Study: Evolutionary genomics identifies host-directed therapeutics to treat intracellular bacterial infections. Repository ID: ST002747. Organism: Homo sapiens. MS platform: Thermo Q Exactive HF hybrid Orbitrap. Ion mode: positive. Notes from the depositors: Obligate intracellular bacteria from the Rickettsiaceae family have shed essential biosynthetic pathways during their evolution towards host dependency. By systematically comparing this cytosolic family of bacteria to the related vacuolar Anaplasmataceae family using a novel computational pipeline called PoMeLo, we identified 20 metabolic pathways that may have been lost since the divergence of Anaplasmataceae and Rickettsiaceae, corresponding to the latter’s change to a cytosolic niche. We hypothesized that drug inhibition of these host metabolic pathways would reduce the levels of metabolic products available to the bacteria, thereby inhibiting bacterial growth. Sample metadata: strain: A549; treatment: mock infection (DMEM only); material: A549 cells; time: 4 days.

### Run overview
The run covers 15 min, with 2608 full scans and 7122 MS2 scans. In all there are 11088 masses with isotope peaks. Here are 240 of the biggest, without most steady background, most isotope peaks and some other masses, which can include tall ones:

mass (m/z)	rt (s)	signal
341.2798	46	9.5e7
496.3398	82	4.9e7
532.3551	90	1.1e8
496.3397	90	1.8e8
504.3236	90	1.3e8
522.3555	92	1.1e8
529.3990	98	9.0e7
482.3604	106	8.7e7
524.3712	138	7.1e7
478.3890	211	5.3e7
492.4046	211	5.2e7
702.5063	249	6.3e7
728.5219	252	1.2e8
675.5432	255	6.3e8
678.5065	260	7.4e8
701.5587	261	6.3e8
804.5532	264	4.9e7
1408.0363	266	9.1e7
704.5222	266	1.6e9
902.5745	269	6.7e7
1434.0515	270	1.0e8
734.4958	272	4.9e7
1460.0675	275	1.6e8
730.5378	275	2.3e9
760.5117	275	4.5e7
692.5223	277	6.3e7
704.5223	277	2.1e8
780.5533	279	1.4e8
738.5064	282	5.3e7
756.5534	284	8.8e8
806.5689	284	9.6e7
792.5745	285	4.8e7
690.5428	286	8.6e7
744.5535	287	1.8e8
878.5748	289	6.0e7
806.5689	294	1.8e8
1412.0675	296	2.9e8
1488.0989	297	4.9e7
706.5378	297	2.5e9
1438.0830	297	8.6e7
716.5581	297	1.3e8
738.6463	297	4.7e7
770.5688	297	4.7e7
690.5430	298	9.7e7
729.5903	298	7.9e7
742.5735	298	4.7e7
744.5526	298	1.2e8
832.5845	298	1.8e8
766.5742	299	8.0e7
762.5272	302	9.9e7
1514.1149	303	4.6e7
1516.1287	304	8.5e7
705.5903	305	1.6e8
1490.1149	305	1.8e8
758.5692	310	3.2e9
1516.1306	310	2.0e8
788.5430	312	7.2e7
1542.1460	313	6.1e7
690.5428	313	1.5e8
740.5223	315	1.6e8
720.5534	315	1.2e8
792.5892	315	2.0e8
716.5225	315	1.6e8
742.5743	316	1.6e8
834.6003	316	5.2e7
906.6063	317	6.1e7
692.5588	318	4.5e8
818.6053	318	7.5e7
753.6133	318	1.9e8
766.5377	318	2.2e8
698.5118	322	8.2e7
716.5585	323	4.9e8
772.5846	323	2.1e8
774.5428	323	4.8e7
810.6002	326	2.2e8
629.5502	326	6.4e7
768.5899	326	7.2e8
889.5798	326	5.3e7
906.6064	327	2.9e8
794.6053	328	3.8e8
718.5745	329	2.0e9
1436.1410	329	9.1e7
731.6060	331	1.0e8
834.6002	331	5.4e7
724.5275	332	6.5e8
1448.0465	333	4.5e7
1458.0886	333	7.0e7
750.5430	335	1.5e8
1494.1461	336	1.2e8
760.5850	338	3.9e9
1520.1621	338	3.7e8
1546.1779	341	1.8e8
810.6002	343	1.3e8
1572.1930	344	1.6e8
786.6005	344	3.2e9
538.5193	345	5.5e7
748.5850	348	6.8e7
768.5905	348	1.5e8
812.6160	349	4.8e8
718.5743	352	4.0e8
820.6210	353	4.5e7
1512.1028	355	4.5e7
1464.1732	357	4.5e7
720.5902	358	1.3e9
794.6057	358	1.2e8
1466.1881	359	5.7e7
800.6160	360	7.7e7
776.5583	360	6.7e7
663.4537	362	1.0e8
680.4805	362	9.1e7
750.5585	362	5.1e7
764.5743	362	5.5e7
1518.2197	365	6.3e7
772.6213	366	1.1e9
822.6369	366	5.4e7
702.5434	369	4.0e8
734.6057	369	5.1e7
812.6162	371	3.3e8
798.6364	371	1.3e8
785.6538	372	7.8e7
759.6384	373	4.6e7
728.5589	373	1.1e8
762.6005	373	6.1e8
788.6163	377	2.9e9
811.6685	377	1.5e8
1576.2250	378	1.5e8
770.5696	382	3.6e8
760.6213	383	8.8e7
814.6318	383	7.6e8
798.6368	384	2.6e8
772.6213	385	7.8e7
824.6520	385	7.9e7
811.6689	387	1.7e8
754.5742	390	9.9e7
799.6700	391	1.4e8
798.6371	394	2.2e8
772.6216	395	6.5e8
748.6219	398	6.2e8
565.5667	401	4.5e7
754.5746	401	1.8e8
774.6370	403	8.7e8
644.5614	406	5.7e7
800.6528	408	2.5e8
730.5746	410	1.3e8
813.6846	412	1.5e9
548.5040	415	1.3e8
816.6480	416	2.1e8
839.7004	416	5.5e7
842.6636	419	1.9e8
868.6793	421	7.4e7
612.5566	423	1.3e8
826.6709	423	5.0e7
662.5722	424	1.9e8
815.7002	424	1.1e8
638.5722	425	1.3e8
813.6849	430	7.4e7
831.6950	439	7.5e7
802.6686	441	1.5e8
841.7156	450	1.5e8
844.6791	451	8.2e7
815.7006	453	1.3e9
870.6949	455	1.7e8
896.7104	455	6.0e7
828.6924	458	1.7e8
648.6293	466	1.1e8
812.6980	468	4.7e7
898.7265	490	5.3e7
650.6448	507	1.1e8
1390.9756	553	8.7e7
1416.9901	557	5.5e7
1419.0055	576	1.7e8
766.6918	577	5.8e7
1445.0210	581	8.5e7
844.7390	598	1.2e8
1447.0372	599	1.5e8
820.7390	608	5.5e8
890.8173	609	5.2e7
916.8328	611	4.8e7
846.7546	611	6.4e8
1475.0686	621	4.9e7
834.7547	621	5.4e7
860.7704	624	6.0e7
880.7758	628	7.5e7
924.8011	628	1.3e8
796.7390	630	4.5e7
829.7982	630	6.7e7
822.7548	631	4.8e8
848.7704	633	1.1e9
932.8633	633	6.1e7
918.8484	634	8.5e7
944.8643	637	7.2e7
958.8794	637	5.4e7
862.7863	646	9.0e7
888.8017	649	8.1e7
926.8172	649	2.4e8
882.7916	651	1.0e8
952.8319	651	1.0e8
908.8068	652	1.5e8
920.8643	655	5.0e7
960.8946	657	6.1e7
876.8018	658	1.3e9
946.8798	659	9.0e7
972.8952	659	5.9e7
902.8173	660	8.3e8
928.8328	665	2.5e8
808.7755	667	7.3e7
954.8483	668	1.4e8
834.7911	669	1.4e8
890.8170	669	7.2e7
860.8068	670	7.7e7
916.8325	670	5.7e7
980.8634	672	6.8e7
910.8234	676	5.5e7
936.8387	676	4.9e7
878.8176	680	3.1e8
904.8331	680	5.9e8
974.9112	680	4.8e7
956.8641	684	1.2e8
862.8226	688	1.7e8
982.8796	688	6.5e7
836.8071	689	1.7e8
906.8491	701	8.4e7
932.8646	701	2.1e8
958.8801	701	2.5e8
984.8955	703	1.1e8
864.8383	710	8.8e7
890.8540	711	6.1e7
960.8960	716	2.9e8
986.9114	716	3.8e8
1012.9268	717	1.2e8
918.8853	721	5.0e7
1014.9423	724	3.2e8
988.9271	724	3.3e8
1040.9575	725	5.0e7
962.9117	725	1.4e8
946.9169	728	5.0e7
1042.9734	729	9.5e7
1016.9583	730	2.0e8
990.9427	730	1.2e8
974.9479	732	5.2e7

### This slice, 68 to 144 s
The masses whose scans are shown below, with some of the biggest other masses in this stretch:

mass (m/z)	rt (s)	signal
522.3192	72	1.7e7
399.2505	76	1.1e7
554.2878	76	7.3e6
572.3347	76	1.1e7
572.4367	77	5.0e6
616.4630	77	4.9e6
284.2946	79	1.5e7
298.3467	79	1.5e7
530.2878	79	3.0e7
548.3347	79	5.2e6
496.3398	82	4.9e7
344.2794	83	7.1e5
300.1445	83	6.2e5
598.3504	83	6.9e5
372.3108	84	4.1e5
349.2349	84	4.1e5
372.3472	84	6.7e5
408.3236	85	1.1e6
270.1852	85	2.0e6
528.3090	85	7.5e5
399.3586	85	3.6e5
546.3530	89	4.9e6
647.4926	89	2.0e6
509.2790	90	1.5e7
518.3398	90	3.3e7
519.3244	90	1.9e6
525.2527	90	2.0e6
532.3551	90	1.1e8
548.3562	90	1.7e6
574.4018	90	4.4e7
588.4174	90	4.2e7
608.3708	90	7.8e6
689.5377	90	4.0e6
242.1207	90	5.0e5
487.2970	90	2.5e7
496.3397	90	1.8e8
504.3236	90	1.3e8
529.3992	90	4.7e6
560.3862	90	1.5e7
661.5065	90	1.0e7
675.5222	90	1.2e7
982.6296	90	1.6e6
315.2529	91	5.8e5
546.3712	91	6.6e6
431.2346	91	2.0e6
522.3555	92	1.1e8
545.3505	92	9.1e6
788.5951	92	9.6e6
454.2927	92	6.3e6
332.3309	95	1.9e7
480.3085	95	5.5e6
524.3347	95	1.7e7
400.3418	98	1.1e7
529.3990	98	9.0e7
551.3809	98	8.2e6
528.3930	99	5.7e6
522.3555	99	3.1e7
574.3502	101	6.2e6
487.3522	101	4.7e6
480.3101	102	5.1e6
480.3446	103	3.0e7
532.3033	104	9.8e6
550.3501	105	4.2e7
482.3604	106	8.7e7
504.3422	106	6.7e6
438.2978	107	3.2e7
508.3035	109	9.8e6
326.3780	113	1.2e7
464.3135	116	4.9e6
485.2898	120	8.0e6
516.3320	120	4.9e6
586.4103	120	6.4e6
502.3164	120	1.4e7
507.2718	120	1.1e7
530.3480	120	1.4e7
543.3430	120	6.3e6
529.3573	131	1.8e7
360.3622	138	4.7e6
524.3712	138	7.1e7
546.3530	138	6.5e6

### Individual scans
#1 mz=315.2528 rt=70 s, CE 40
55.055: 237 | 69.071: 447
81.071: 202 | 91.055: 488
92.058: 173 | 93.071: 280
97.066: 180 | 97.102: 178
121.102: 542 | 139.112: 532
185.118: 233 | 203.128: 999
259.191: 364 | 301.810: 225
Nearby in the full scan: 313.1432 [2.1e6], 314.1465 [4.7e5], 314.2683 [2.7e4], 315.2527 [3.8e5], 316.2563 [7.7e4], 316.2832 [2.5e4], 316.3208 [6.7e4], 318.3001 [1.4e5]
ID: Mass differences fit C4H8 to 259.191. [M+H]+ of C18H34O4; best candidate, uncertain: Dibutyl sebacate, CCCCOC(=O)CCCCCCCCC(=O)OCCCC. (p = 0.66).
Ranked candidates for C18H34O4 [M+H]+:
  Dibutyl sebacate, CCCCOC(=O)CCCCCCCCC(=O)OCCCC (0.66)
  1-O-butyl 10-O-(2-methylpropyl) decanedioate, CCCCOC(=O)CCCCCCCCC(=O)OCC(C)C (0.04)
  none of these (0.30)

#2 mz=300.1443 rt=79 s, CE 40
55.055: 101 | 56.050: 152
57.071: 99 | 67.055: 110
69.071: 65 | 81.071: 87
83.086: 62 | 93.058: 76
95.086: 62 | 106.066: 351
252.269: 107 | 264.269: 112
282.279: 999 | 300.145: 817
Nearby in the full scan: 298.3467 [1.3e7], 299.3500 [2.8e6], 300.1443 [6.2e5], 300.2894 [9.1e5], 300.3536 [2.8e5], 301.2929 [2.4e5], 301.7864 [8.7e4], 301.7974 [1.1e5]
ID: Ion formula probably C14H22NO6+. This spectrum alone may not be enough to confirm it. The spectrum may be mixed.

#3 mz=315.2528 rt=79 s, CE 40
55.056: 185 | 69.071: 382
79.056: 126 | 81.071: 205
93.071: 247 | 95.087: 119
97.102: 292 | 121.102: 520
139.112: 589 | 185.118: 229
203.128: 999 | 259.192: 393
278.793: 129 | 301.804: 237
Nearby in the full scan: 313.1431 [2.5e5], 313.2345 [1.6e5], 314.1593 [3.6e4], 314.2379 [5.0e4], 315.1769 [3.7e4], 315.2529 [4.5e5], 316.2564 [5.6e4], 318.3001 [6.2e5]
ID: Mass differences fit C4H8 to 259.192. [M+H]+ of C18H34O4; best candidate, uncertain: Dibutyl sebacate, CCCCOC(=O)CCCCCCCCC(=O)OCCCC. (p = 0.69).
Ranked candidates for C18H34O4 [M+H]+:
  Dibutyl sebacate, CCCCOC(=O)CCCCCCCCC(=O)OCCCC (0.69)
  1-O-butyl 10-O-(2-methylpropyl) decanedioate, CCCCOC(=O)CCCCCCCCC(=O)OCC(C)C (0.04)
  none of these (0.27)

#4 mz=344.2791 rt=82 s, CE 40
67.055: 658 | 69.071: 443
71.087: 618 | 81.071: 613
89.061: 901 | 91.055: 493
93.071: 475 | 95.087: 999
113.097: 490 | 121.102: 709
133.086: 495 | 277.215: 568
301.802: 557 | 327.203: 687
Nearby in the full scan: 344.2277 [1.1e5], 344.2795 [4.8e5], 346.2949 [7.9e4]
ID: The ion is C19H38NO4+. (p = 0.99)

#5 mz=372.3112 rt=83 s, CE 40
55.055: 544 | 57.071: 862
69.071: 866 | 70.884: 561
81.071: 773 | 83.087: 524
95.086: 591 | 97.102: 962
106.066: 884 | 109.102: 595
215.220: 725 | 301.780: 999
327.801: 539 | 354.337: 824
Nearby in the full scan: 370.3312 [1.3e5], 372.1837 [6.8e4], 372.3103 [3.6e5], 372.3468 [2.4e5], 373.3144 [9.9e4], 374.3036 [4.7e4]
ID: The ion is C21H42NO4+. (p = 0.92)

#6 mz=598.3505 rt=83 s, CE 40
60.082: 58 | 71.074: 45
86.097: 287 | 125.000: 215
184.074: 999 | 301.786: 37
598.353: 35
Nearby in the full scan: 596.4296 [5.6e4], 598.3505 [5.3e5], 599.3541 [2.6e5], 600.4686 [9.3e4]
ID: Ion formula probably C31H53NO8P+. (p = 0.75)

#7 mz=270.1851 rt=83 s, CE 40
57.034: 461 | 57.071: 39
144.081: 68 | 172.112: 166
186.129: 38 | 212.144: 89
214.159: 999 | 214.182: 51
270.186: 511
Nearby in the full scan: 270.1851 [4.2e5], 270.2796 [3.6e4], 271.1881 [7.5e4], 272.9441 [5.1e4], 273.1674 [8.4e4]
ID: Ion C18H24NO+, likely [M+H]+ of C18H23NO; structure open. (p = 0.95)

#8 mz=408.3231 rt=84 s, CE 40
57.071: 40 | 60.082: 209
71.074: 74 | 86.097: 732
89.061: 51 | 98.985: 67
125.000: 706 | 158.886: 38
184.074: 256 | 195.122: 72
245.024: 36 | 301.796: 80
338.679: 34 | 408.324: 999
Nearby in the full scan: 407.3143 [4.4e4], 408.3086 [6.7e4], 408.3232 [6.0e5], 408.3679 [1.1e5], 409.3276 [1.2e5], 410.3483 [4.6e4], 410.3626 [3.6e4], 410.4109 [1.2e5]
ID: [M]+, C21H47NO4P, CCCCCCCCCCCCCCCCOP(=O)(O)OCC[N+](C)(C)C, Miltefosine [level 2] The spectrum does not place double bonds or branches.

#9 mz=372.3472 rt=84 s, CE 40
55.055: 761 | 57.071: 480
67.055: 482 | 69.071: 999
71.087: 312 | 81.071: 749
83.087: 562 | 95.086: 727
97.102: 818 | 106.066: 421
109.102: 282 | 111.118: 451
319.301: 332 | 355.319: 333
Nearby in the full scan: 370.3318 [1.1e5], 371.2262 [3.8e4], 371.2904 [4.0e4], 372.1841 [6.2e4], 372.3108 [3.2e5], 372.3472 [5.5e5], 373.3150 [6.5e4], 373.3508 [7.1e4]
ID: The ion is C22H46NO3+. (p = 1.00)

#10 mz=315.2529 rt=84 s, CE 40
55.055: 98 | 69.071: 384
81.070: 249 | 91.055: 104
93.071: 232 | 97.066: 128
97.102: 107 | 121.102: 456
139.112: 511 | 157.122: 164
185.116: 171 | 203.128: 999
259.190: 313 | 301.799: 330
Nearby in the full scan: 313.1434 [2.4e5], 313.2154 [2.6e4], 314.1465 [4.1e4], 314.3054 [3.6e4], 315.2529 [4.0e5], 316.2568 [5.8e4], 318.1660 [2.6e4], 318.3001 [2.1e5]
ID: [M+H]+ of C18H34O4; best candidate, uncertain: Dibutyl sebacate, CCCCOC(=O)CCCCCCCCC(=O)OCCCC.

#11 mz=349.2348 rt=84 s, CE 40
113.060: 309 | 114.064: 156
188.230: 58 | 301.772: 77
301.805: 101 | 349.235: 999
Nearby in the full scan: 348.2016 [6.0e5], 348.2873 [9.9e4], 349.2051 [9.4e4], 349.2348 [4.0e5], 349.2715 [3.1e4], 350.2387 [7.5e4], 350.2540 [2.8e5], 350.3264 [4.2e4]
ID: The ion is C19H34NaO4+. Another ion of the same compound would help confirm this.

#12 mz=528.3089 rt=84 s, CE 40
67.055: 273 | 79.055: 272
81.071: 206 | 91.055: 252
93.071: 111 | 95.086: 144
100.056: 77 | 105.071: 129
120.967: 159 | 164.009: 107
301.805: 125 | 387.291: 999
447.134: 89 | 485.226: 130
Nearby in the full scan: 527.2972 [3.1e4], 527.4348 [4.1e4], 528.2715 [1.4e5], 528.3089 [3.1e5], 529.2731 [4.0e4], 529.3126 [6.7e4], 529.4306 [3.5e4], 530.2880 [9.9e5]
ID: Fragments are those of a lysophosphatidylethanolamine. Mass fits LPE 22:5, C27H46NO7P, as [M+H]+.

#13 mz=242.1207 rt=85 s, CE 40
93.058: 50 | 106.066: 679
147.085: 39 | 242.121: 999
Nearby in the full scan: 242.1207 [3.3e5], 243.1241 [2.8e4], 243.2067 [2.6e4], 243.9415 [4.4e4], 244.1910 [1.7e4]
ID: Ion C12H20NO2S+, likely [M+H]+ of C12H19NO2S; structure open. (p = 0.71)

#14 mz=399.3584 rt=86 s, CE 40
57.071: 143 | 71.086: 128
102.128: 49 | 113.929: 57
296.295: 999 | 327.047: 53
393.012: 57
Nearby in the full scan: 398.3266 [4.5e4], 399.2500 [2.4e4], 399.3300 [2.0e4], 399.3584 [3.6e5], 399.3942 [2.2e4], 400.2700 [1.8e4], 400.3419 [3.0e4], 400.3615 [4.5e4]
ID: The ion is C23H47N2O3+.

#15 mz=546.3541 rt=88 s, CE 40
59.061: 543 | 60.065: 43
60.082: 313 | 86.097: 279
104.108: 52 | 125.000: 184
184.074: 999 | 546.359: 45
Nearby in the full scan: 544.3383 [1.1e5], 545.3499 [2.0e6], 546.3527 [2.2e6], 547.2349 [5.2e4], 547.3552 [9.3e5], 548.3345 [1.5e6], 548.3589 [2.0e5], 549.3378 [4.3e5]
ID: [M+H]+ of LPC 20:3, C28H52NO7P (rule-based lipid annotation). Double-bond position and branching are not determined.

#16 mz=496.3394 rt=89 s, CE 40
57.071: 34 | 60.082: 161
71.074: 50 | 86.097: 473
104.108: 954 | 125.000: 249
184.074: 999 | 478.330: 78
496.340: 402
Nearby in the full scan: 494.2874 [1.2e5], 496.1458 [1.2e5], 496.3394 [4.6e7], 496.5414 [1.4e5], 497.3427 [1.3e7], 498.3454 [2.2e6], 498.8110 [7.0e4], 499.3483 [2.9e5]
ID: [M+H]+ of LPC 16:0, C24H50NO7P (rule-based lipid annotation). The spectrum gives chain length, not branching or attachment site.

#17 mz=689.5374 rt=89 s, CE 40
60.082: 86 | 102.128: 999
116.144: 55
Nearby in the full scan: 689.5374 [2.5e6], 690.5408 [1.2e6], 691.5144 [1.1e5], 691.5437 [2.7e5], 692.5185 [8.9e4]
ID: Fragments with one fitting formula: 116.144 C7H18N+, 102.128 C6H16N+, 60.082 C3H10N+. Ranked ion formulas (unconfirmed): C41H74N2O4P+ 0.24. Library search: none.

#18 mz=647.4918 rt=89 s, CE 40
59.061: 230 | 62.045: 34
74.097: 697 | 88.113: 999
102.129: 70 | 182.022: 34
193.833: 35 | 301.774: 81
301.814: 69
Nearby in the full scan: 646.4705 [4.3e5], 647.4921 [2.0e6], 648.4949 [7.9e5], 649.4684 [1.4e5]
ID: Fragments with one fitting formula: 102.129 C6H16N+, 88.113 C5H14N+, 74.097 C4H12N+. Formula: undetermined. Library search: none.

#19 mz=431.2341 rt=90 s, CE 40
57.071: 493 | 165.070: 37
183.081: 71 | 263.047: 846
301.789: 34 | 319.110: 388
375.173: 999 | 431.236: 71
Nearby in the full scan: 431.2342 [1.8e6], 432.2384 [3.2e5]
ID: Ion C25H36O4P+, likely [M+H]+ of C25H35O4P; structure open.

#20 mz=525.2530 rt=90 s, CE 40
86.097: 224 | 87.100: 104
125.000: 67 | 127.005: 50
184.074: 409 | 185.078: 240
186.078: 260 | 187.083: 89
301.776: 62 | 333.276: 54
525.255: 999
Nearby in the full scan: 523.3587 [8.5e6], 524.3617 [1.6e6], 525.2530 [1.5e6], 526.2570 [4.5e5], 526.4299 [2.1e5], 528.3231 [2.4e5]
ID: Fragments with one fitting formula: 86.097 C5H12N+. Ranked ion formulas (unconfirmed): C22H38N4NaO9+ 0.19. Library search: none.

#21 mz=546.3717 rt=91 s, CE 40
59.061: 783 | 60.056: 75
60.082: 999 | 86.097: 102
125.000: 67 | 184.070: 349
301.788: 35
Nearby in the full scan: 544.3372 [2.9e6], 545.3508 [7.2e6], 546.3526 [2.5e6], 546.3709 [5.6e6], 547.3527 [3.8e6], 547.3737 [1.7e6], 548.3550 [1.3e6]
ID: Fragments with one fitting formula: 86.097 C5H12N+, 60.082 C3H10N+, 59.061 C2H7N2+. Formula: undetermined. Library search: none.

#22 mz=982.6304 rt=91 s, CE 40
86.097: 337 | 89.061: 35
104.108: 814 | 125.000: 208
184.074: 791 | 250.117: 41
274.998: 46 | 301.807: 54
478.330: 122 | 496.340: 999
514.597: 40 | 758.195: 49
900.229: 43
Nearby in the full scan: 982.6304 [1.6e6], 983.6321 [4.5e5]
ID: Fragments with one fitting formula: 104.108 C5H14NO+, 86.097 C5H12N+. Possible markers: 104.108 (choline). Formula: undetermined. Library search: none.

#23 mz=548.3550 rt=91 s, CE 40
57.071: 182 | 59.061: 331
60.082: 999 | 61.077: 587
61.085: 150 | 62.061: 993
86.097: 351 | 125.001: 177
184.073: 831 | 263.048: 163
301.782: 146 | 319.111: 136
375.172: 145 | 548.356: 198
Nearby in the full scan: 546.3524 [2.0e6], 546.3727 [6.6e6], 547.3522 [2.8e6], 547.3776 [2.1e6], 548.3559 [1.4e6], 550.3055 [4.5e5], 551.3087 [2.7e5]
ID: Fragments with one fitting formula: 86.097 C5H12N+, 62.061 C2H8NO+, 61.077 C2H9N2+, 60.082 C3H10N+. Formula: undetermined. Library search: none.

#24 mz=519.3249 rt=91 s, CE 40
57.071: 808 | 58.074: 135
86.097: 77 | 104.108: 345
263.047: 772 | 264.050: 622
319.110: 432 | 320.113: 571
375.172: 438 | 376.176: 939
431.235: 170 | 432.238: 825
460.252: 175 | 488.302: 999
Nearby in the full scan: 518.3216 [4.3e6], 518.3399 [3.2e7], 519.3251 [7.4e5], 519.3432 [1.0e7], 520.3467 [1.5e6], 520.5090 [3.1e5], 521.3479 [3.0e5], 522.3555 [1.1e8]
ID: The ion is C24H50NNaO7P+. The selected precursor is its M+1 isotope peak. The spectrum may be mixed.

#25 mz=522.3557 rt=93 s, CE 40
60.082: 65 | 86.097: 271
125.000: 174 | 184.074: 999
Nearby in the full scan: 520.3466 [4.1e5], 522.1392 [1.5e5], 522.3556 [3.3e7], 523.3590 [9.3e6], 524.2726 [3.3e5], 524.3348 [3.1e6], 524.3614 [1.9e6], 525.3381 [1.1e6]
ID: Level 3: LPC 18:1 | C26H52NO7P | [M+H]+. The chain is known only by its carbons and double bonds.

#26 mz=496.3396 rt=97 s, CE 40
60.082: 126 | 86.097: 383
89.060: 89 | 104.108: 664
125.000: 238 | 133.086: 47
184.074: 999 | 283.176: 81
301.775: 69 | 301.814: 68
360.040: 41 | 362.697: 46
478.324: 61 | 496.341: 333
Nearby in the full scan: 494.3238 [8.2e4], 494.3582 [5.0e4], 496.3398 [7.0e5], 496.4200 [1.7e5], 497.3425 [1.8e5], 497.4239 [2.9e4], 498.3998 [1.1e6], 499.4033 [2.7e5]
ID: Lipid: LPC 16:0 (C24H50NO7P, [M+H]+). The spectrum gives chain length, not branching or attachment site.

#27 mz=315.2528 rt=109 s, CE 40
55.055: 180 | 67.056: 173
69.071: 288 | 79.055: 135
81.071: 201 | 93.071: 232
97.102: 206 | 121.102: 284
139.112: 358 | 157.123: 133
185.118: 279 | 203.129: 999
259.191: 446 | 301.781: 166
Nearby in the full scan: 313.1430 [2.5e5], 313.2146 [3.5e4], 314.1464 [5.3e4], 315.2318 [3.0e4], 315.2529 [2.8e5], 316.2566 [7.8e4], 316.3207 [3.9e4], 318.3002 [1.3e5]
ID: Level 2: Dibutyl sebacate | C18H34O4 | [M+H]+ | O(CCCC)C(=O)CCCCCCCCC(=O)OCCCC A positional isomer or stereoisomer could give the same spectrum.

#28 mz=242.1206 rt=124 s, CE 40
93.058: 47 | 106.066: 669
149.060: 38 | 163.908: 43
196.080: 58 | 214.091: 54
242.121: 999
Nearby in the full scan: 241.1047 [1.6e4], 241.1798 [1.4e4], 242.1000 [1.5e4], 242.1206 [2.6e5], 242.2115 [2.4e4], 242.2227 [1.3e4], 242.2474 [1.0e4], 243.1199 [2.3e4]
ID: Ion C12H20NO2S+, likely [M+H]+ of C12H19NO2S; structure open. (p = 0.73) Class: Benzene and substituted derivatives. This scan alone may not settle the call.

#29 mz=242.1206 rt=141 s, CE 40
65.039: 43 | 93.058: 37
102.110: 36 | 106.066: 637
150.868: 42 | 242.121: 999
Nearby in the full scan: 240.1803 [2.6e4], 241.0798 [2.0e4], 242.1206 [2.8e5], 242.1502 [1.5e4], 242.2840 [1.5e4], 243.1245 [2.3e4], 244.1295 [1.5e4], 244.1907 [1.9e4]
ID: Ion C12H20NO2S+, likely [M+H]+ of C12H19NO2S; structure open. (p = 0.73) Class: Benzene and substituted derivatives. This scan alone may not settle the call.

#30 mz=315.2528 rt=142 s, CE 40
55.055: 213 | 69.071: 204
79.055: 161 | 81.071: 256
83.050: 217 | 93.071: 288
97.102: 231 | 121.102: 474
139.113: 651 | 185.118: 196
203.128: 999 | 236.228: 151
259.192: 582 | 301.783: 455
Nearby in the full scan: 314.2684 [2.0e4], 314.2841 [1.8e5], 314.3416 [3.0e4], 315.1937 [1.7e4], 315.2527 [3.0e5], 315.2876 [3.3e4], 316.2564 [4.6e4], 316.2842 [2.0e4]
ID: Mass differences fit C4H8 to 259.192. [M+H]+ of C18H34O4, probably Dibutyl sebacate, CCCCOC(=O)CCCCCCCCC(=O)OCCCC. (p = 0.87).
Ranked candidates for C18H34O4 [M+H]+:
  Dibutyl sebacate, CCCCOC(=O)CCCCCCCCC(=O)OCCCC (0.87)
  none of these (0.13)

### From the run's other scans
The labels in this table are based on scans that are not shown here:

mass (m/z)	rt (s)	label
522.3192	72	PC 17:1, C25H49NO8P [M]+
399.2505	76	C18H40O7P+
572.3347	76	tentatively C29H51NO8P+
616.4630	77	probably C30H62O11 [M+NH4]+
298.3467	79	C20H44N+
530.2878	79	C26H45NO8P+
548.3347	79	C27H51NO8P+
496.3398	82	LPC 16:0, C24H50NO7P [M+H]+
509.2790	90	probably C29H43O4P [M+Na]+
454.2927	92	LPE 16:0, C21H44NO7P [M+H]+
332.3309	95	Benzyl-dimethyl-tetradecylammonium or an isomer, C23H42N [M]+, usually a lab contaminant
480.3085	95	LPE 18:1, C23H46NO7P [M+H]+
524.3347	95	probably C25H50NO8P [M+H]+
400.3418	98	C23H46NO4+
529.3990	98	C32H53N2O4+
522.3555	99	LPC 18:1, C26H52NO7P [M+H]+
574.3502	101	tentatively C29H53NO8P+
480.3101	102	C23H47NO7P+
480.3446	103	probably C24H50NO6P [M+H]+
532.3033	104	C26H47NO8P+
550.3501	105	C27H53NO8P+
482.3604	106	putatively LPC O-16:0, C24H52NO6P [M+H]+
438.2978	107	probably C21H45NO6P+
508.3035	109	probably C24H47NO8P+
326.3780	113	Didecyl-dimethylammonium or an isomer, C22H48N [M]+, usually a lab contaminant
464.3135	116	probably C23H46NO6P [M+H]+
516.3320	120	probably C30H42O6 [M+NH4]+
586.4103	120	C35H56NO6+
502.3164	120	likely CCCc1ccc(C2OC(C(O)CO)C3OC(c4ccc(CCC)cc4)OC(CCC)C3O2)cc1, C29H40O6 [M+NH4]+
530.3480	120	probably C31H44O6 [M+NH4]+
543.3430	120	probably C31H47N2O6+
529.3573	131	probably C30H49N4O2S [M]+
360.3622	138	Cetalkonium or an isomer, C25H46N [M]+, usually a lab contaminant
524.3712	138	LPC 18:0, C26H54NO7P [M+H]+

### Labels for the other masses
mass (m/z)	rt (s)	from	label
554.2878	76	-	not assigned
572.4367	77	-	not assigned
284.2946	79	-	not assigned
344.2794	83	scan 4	C19H38NO4+
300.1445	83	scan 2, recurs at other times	tentatively C14H22NO6+ (the spectrum may be mixed) (perhaps background, or a peak's tail)
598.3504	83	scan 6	tentatively C31H53NO8P+
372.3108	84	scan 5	C21H42NO4+
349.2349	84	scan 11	probably C19H34NaO4+
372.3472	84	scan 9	C22H46NO3+
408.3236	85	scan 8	putatively Miltefosine or an isomer, C21H47NO4P [M]+
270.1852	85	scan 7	probably C18H23NO [M+H]+
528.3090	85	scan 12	LPE 22:5, C27H46NO7P [M+H]+
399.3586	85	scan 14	probably C23H47N2O3+
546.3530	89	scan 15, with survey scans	probably an isotope peak of 545.3505, and not the ion that its scan alone suggests
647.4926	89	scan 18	not assigned
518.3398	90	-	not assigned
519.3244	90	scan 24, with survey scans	probably an isotope peak of 518.3212
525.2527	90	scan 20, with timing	probably [M+K]+ of the molecule that gives 509.2790 (C29H43O4P)
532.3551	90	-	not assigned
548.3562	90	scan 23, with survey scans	probably an isotope peak of 545.3505
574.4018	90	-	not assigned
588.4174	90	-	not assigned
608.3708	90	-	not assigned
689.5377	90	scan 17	not assigned
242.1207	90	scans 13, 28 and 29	probably C12H19NO2S [M+H]+
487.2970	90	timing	probably [M+H]+ of the molecule that gives 509.2790 (C29H43O4P)
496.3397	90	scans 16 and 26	LPC 16:0, C24H50NO7P [M+H]+
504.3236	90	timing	probably [M+NH4]+ of the molecule that gives 509.2790 (C29H43O4P)
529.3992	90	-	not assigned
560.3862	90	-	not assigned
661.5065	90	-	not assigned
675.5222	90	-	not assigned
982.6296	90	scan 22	not assigned
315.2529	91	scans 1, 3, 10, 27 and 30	putatively Dibutyl sebacate, C18H34O4 [M+H]+, usually a lab contaminant
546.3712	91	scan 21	not assigned
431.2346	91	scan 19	probably C25H35O4P [M+H]+
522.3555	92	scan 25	LPC 18:1, C26H52NO7P [M+H]+
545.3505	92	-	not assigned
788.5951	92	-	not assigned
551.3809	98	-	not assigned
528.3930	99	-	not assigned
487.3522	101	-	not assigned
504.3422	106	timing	probably [M+Na]+ of the molecule that gives 482.3604 (putatively LPC O-16:0)
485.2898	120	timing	probably [M+H]+ of the molecule that gives 502.3164 (C29H40O6)
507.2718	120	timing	probably [M+Na]+ of the molecule that gives 502.3164 (C29H40O6)
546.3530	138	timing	probably [M+Na]+ of the molecule that gives 524.3712 (LPC 18:0)

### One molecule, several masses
- At 90 s, 4 masses probably come from one molecule, C29H43O4P: 509.2790 [M+Na]+, 487.2970 [M+H]+, 504.3236 [M+NH4]+ and 525.2527 [M+K]+.
- At 106 s, 2 masses probably come from one molecule, putatively LPC O-16:0 (C24H52NO6P): 482.3604 [M+H]+ and 504.3422 [M+Na]+.
- At 120 s, 3 masses probably come from one molecule, likely CCCc1ccc(C2OC(C(O)CO)C3OC(c4ccc(CCC)cc4)OC(CCC)C3O2)cc1 (C29H40O6): 502.3164 [M+NH4]+, 485.2898 [M+H]+ and 507.2718 [M+Na]+.
- At 138 s, 2 masses probably come from one molecule, LPC 18:0 (C26H54NO7P): 524.3712 [M+H]+ and 546.3530 [M+Na]+.